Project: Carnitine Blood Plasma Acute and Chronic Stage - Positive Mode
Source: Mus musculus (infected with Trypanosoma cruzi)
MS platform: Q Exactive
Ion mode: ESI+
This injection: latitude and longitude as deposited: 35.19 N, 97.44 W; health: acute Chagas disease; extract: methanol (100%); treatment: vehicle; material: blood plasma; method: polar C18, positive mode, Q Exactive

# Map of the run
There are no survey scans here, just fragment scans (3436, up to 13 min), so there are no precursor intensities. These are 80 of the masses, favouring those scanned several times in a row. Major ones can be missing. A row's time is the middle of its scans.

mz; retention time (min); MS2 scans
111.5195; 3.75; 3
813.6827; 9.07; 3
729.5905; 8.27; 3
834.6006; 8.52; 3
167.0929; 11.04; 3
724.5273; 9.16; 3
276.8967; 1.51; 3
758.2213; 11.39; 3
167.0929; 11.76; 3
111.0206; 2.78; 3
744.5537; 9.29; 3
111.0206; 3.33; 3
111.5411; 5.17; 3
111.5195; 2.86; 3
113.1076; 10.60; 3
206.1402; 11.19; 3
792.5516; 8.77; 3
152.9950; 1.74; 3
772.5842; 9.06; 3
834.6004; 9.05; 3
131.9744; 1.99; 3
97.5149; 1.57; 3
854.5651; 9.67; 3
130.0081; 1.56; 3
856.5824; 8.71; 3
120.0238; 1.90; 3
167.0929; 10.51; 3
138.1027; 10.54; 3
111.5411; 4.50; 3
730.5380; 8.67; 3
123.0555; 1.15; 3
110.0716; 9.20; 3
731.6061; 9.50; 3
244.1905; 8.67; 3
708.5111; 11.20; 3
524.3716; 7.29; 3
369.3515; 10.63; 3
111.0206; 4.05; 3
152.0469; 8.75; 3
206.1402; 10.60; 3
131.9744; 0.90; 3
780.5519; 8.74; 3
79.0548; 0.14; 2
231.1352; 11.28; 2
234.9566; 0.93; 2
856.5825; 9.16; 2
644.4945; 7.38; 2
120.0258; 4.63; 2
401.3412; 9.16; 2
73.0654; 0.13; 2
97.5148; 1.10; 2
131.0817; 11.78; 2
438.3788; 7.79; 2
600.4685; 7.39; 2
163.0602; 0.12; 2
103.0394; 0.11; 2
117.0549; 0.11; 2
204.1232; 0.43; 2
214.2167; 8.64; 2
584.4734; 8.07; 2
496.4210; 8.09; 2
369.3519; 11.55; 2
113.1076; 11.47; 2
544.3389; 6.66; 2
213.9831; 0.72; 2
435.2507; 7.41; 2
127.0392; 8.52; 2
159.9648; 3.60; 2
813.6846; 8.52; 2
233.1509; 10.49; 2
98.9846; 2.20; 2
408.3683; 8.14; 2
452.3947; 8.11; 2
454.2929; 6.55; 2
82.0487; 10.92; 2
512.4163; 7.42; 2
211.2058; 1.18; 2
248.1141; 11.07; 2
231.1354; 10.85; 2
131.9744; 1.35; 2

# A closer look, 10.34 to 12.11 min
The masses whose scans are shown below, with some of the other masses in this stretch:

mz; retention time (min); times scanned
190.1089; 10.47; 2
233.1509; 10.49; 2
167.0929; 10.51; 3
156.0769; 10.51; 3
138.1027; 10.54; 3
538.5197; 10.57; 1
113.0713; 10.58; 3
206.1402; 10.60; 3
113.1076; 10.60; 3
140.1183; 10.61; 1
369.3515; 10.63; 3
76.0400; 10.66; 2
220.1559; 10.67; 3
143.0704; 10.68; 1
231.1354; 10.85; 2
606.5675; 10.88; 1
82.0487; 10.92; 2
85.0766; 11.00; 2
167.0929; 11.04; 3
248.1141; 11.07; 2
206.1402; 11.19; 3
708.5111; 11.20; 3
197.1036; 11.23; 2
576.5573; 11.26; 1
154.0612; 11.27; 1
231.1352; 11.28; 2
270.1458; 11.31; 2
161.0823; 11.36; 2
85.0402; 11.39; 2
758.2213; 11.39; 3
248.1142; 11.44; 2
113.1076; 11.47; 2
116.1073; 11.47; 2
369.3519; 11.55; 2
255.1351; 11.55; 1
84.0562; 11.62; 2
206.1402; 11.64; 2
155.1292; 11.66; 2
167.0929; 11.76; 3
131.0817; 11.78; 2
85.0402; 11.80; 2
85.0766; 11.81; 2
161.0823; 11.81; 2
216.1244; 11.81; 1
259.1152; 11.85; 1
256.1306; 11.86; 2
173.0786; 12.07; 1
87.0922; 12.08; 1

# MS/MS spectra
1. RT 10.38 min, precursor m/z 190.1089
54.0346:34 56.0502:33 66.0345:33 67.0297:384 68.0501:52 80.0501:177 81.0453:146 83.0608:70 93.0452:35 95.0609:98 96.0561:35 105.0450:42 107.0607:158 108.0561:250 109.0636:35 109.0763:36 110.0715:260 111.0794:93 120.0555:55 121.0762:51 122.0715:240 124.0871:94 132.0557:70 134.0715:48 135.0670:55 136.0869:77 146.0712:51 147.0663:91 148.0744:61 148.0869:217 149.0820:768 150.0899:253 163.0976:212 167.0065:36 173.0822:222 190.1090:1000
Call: Composition C9H12N5+; not identified further. This scan alone may not settle the call. Estimated probability 0.94.

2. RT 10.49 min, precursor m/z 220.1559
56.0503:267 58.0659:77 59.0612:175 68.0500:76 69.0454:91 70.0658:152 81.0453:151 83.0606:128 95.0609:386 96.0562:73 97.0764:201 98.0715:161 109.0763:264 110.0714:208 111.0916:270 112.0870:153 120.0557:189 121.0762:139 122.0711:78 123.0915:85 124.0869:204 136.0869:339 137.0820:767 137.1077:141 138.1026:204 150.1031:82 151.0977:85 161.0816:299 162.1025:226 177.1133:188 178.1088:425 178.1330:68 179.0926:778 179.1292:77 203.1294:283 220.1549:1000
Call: Ion formula probably C11H18N5+. Estimated probability 0.52.

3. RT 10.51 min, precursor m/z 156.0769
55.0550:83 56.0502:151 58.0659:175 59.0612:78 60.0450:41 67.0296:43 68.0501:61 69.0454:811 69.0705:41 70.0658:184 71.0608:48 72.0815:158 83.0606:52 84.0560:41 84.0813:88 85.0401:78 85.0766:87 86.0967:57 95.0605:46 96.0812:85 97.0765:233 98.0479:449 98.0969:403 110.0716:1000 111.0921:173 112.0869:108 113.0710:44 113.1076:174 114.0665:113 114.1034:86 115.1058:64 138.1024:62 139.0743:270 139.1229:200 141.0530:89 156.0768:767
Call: Likely formula C6H9N3O2 ([M+H]+, ion C6H10N3O2+). Estimated probability 0.82.
Chance of each structure for C6H9N3O2 [M+H]+:
- histidine, NC(Cc1c[nH]cn1)C(=O)O (0.43)
- something else (0.57)

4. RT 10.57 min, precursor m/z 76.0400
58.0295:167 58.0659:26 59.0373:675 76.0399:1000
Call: Ion formula probably C2H6NO2+. Estimated probability 0.67.
Chance of each structure for C2H5NO2 [M+H]+:
- N,N-dihydroxyethenamine, C=CN(O)O (0.11)
- Glycine, NCC(=O)O (0.08)
- Nitroethane, CC[N+](=O)[O-] (0.06)
- 2-hydroxyacetamide, NC(=O)CO (0.05)
- Acetohydroxamic acid, CC(=O)NO (0.04)
- something else (0.66)

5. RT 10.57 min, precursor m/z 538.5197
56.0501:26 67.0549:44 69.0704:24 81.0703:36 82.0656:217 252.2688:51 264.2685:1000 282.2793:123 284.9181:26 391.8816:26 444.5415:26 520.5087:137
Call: Fragment formulas: 520.5087 C34H66NO2+, 282.2793 C18H36NO+, 264.2685 C18H34N+, 82.0656 C5H8N+. Fragments are those of a ceramide. Mass fits Cer 18:1;O2/16:0, C34H67NO3, as [M+H]+.

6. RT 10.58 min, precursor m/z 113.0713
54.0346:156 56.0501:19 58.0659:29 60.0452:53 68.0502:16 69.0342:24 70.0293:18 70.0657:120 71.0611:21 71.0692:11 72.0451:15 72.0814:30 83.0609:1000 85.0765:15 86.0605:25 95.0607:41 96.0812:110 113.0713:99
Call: Likely formula C5H8N2O ([M+H]+, ion C5H9N2O+). Estimated probability 0.76.

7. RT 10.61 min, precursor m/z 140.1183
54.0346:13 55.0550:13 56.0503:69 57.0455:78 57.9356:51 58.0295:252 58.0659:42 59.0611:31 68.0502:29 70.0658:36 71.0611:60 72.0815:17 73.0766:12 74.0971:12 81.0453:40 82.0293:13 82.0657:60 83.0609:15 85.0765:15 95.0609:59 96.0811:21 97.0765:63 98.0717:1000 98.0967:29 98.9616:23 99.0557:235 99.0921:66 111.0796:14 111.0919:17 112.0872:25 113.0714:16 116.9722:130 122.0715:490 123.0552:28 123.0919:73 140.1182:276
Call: Composition C7H14N3+; not identified further.

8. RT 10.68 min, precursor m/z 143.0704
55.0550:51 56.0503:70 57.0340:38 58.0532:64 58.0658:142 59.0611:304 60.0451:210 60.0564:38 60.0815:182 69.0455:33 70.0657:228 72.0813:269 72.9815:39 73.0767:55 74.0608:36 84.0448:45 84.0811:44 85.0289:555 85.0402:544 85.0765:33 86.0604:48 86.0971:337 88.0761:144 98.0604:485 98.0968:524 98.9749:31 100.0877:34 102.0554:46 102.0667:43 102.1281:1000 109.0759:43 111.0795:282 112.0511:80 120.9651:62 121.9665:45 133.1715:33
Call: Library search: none. No confident formula. By mass alone: 98.0604 C5H8NO+, 85.0402 C3H5N2O+, 85.0289 C4H5O2+, 73.0767 C3H9N2+, 70.0657 C4H8N+. Often a marker: 85.0289 (the acylcarnitine marker), 70.0657 (proline immonium); isomers are possible.

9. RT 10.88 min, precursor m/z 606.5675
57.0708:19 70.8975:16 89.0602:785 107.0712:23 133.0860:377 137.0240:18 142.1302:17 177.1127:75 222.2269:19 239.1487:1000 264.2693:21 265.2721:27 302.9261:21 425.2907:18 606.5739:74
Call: Ion formula probably C35H76NO6+. Estimated probability 0.67.
Chance of each structure for C35H72O6 [M+NH4]+:
- CCCCCCCCCCCCCCCCCCCCCCCCCOCCOCCOCCOCCOCCO (in silico) (0.17)
- something else (0.83)

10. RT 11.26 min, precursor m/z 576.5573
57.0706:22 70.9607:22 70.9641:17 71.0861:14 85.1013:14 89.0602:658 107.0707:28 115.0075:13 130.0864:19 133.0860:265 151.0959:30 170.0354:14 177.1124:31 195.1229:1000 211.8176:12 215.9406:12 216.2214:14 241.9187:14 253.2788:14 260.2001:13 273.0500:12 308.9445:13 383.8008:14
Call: Likely formula C34H70O5 ([M+NH4]+, ion C34H74NO5+). Estimated probability 0.86.
Chance of each structure for C34H70O5 [M+NH4]+:
- CCCCCCCCCCCCCCCCCCCCCCCCCCOCCOCCOCCOCCO (in silico) (0.17)
- CCCCCCCCCCCCCOCCOCCOCCOCCOCCCCCCCCCCCCC (0.07)
- something else (0.76)

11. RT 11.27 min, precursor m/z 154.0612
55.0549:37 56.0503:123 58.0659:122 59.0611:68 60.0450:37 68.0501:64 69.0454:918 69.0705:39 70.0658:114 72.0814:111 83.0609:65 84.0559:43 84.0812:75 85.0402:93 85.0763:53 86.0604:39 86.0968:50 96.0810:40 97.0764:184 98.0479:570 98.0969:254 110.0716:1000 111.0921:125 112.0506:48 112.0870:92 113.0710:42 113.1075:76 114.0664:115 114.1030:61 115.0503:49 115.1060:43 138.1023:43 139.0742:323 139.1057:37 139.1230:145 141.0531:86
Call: Peaks explained: 110.0716 C5H8N3+, 69.0454 C3H5N2+. Composition C6H8N3O2+; not identified further. Estimated probability 0.96.

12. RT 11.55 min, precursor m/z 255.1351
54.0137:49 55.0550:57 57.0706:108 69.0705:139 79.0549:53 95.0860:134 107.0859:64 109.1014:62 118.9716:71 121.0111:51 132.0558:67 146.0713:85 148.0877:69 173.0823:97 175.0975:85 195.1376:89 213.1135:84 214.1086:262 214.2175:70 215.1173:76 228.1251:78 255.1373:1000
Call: Composition C13H15N6+; not identified further. This ion alone may not settle the call. Estimated probability 0.94.

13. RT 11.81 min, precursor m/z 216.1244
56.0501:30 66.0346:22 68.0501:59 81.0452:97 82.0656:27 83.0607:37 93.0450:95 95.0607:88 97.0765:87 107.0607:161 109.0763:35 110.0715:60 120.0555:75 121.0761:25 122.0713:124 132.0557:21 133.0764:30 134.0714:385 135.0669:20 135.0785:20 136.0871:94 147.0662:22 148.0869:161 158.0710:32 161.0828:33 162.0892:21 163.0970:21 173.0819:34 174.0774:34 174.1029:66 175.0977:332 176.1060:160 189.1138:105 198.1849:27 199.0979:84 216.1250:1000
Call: Composition C11H14N5+; not identified further. Estimated probability 1.00.

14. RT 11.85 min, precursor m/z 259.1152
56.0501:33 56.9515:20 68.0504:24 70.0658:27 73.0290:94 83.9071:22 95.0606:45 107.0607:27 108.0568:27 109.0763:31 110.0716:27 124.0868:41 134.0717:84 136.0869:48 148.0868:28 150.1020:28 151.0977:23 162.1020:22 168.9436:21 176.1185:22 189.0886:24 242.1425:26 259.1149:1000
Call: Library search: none. Candidate ion formulas, none certain: C8H15N6O4+ 0.13. By mass alone: 136.0869 C7H10N3+, 134.0717 C7H8N3+, 124.0868 C6H10N3+, 95.0606 C5H7N2+, 73.0290 C3H5O2+.

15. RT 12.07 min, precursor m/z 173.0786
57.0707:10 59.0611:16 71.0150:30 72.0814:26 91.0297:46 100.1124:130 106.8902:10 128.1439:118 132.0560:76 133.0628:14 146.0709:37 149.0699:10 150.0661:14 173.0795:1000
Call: Ion formula probably C6H14NaO4+. This ion alone may not settle the call.

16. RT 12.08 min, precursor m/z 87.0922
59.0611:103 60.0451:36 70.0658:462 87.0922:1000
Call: Likely formula C4H10N2 ([M+H]+, ion C4H11N2+). Estimated probability 0.96.
Chance of each structure for C4H10N2 [M+H]+:
- Piperazine, C1CNCCN1 (0.40)
- pyrrolidin-3-amine, NC1CCNC1 (0.04)
- something else (0.56)

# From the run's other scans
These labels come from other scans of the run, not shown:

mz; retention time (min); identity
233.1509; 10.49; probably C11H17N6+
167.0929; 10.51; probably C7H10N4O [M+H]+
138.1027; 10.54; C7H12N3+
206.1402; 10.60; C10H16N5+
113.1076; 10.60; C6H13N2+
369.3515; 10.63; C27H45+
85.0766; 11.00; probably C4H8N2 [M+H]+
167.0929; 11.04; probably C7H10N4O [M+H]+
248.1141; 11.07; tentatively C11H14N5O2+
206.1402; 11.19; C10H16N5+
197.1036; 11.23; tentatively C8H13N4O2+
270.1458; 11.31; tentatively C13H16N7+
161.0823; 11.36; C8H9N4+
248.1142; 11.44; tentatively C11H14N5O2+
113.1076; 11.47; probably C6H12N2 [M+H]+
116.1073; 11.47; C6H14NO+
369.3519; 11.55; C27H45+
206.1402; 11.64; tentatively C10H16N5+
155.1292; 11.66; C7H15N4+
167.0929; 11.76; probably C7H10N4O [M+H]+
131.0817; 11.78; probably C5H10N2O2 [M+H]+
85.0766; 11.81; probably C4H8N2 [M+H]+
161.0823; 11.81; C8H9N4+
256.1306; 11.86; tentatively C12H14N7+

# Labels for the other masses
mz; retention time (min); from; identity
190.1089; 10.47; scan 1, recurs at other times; probably C9H12N5+ (perhaps background, or a peak's tail)
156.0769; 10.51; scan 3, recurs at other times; probably C6H9N3O2 [M+H]+ (perhaps background, or a peak's tail)
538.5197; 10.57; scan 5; Cer 18:1;O2/16:0, C34H67NO3 [M+H]+
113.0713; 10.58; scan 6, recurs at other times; probably C5H8N2O [M+H]+ (perhaps background, or a peak's tail)
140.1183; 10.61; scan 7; probably C7H14N3+
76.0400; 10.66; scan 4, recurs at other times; tentatively C2H6NO2+ (perhaps background, or a peak's tail)
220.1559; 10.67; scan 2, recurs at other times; tentatively C11H18N5+ (perhaps background, or a peak's tail)
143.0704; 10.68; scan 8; unlabelled
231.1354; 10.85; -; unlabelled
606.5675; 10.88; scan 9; tentatively C35H76NO6+
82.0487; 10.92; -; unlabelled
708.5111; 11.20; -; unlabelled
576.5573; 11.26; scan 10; probably C34H70O5 [M+NH4]+
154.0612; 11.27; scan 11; C6H8N3O2+
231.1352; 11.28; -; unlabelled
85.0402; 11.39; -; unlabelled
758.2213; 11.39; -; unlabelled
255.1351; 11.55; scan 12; probably C13H15N6+
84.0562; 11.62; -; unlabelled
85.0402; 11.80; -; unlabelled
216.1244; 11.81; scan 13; C11H14N5+
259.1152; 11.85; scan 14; unlabelled
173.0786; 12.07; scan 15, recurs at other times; tentatively C6H14NaO4+ (perhaps background, or a peak's tail)
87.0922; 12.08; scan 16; probably C4H10N2 [M+H]+